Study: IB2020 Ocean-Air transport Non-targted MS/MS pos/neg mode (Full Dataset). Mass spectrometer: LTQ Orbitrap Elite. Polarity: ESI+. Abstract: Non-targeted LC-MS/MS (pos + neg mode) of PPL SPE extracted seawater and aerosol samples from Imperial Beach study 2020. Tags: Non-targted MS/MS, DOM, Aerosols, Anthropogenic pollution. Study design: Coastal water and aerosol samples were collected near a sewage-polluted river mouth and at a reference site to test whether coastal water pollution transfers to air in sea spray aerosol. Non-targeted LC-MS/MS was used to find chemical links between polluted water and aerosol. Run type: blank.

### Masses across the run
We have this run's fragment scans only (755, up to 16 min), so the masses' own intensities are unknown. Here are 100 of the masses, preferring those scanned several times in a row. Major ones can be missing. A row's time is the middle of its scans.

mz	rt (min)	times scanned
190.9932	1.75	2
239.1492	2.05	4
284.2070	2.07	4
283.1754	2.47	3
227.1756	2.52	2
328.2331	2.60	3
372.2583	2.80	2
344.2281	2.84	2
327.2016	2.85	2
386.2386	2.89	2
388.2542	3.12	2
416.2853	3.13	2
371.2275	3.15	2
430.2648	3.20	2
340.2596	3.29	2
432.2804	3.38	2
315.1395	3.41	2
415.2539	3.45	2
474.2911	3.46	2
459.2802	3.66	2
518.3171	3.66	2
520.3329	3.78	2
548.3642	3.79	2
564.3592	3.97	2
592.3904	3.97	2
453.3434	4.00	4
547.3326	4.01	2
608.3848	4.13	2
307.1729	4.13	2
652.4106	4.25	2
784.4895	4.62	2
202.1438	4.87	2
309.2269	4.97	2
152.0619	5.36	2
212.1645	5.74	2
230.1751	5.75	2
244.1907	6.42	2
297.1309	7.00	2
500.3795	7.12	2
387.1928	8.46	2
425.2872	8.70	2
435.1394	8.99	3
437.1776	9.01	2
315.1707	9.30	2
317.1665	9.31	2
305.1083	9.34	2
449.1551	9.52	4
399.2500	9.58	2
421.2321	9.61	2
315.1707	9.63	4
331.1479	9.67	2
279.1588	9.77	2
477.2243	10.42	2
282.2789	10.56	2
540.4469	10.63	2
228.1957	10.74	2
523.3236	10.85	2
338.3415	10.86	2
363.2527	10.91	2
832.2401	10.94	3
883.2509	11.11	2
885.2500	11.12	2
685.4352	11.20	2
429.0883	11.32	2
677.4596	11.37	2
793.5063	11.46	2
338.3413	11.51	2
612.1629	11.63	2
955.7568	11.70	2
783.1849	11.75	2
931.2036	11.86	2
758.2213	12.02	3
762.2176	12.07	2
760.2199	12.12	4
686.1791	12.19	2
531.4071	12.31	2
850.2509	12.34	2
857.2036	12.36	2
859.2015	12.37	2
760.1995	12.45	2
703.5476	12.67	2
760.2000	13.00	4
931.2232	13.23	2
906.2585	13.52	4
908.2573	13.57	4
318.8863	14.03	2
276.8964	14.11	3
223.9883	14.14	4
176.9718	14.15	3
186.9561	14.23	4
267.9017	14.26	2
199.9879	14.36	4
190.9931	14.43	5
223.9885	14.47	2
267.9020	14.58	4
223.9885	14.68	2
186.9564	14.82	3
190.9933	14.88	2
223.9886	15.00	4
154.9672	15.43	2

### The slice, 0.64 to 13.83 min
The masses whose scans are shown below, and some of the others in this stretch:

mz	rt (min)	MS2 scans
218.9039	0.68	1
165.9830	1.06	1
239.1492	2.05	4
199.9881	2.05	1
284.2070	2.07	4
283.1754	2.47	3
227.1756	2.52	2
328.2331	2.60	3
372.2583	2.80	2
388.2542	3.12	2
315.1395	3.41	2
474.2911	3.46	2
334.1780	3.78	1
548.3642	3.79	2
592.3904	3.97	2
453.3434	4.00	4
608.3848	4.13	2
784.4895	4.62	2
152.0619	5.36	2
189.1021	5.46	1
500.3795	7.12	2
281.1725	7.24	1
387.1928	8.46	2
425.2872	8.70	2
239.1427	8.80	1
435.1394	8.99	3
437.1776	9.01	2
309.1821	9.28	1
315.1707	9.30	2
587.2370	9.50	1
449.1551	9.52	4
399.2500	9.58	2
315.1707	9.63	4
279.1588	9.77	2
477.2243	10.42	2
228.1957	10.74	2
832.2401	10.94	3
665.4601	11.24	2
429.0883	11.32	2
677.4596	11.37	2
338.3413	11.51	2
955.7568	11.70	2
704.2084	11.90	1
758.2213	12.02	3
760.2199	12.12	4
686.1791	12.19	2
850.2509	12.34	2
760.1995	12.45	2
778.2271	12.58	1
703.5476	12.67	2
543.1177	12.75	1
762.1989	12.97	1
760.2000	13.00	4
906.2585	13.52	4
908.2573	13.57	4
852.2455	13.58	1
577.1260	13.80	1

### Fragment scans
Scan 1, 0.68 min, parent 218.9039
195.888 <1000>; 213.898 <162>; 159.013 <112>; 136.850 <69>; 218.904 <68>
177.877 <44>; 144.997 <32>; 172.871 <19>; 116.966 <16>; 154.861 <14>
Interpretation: Likely inorganic or metal-containing ion.

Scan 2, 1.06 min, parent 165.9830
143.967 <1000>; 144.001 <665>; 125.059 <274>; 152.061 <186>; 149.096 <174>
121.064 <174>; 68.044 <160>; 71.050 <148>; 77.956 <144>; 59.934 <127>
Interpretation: Formula: undetermined. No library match.

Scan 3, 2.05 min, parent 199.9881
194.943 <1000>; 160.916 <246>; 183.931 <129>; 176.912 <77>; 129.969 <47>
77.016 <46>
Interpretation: Likely inorganic or metal-containing ion.

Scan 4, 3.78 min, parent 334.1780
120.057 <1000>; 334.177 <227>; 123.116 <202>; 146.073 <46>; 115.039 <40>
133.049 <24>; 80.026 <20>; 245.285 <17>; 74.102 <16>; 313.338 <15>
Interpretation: Likely formula C16H28ClNO4 ([M+H]+, ion C16H29ClNO4+).
Peak assignments: 115.039 C5H7O3+; 120.057 C5H11ClN+; 123.116 C9H15+; 146.073 C7H13ClN+; 334.177 precursor
Possible structures for C16H28ClNO4 [M+H]+ (probability): CC1(C)CC(OC(=O)CCCC(=O)O)CC(C)(C)N1CCCl (in silico): 0.14; not listed: 0.86

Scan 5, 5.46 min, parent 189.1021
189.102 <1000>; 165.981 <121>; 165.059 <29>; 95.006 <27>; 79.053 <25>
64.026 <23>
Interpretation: Ion formula probably C11H13N2O+. This scan alone may not settle the call.

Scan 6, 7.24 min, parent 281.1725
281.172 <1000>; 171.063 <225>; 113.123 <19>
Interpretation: Ion formula probably C14H26NaO4+. This scan alone may not settle the call.
Peak assignments: 171.063 C6H12NaO4+; 281.172 precursor

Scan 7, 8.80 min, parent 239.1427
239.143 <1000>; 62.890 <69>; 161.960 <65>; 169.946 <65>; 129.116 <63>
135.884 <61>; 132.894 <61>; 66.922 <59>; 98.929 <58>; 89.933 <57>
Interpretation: Ion formula probably C17H19O+. This scan alone may not settle the call.

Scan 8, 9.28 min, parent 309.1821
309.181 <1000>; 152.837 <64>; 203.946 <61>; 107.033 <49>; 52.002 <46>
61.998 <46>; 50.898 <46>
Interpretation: Ion formula C19H26NaO2+; adduct and structure open. Another ion of the same compound would help confirm this.

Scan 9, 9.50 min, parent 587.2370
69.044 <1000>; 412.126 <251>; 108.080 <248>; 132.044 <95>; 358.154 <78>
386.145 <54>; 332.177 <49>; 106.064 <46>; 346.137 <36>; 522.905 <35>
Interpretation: Formula: undetermined. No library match.

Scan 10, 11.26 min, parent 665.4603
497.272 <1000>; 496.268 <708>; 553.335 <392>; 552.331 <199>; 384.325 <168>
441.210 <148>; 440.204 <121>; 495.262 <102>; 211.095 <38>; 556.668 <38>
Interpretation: Ion formula probably C42H64O4P+. The selected precursor is its M+2 isotope peak.

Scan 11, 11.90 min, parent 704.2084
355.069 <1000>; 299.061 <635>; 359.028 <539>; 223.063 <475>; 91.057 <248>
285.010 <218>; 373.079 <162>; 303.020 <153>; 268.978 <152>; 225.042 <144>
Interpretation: Likely siloxane background ion.

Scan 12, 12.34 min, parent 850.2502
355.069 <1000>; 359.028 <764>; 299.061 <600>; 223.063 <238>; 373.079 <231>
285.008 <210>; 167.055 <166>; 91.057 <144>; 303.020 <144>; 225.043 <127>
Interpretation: Likely siloxane background ion.

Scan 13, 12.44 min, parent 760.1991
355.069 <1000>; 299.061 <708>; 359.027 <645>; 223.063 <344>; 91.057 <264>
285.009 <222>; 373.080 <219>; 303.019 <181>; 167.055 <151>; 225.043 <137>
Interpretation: Likely siloxane background ion.

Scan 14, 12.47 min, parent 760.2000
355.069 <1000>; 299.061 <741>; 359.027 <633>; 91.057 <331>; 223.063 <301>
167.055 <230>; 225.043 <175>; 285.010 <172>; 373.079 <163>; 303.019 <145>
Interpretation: Likely siloxane background ion.

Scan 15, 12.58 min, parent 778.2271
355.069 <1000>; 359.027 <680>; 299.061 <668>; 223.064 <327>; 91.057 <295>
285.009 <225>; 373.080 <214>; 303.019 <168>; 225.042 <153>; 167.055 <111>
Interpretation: Likely siloxane background ion.

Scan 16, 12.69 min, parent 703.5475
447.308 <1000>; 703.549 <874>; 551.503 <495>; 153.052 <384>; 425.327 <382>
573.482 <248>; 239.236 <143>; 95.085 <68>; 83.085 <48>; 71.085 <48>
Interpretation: Ion formula probably C41H76NaO7+.
Peak assignments: 71.085 C5H11+; 83.085 C6H11+; 95.085 C7H11+; 153.052 C6H10NaO3+; 239.236 C16H31O+; 425.327 C25H45O5+; 447.308 C25H44NaO5+; 551.503 C35H67O4+; 573.482 C35H66NaO4+; 703.549 precursor

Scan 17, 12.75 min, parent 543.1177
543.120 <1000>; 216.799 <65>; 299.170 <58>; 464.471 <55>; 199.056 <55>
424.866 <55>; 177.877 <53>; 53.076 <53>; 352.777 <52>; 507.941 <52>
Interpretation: Likely inorganic or metal-containing ion.

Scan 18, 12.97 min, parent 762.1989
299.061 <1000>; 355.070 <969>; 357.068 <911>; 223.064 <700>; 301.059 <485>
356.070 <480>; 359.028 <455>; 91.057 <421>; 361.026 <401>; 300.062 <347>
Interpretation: Likely siloxane background ion.

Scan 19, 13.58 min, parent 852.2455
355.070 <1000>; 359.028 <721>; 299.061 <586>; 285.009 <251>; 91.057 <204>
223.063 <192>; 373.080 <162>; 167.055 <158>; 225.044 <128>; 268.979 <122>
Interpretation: Likely siloxane background ion.

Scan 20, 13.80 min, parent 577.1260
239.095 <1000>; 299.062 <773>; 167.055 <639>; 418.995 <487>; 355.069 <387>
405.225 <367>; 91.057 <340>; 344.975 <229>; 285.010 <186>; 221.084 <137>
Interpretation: Likely siloxane background ion.

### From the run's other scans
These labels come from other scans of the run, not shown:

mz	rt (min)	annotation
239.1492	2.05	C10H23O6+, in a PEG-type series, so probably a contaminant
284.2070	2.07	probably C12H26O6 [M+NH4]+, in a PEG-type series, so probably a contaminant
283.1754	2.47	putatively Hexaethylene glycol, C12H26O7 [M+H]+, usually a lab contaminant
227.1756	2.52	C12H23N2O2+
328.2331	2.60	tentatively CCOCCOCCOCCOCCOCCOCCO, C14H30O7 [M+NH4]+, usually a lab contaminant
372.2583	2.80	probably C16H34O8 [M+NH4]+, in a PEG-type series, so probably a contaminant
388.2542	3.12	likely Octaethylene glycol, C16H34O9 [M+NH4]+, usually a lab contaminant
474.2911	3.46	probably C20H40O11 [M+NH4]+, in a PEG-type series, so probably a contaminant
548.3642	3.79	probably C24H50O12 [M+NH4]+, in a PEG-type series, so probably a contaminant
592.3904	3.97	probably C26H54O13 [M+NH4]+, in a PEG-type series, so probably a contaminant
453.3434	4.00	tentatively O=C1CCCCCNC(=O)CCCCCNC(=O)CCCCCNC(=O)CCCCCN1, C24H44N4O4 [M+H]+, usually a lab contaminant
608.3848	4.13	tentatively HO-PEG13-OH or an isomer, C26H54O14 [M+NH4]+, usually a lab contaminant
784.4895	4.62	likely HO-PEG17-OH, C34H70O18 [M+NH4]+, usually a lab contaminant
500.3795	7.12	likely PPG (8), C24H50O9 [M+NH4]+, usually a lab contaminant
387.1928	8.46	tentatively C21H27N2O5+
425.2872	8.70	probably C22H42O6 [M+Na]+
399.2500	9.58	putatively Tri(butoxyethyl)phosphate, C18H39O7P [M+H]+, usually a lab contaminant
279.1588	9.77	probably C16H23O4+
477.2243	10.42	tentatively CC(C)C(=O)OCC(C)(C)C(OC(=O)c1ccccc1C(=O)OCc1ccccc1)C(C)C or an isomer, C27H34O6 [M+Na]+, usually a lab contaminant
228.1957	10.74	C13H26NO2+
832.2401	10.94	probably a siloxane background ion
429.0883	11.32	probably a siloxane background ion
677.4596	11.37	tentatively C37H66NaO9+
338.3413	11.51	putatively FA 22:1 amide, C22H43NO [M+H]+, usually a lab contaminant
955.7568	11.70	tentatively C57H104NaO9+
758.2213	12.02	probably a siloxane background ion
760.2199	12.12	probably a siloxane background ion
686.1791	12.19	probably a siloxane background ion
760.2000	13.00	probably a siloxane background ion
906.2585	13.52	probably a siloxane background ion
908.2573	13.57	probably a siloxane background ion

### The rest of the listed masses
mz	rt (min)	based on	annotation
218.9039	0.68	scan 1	probably an inorganic or metal-containing ion
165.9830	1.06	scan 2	unassigned
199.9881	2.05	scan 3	probably an inorganic or metal-containing ion
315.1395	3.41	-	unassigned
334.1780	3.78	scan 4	probably C16H28ClNO4 [M+H]+
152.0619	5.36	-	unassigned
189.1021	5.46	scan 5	tentatively C11H13N2O+
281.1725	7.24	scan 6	tentatively C14H26NaO4+
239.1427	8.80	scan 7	tentatively C17H19O+
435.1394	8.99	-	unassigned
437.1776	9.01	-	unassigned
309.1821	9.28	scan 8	probably C19H26NaO2+
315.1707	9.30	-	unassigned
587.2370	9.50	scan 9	unassigned
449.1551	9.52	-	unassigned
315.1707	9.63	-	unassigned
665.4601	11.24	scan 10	perhaps an isotope peak of C42H64O4P+
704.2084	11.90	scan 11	probably a siloxane background ion
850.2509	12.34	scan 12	probably a siloxane background ion
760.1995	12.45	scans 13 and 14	probably a siloxane background ion
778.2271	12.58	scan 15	probably a siloxane background ion
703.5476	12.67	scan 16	tentatively C41H76NaO7+
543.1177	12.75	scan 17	probably an inorganic or metal-containing ion
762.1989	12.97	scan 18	probably a siloxane background ion
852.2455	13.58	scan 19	probably a siloxane background ion
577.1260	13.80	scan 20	probably a siloxane background ion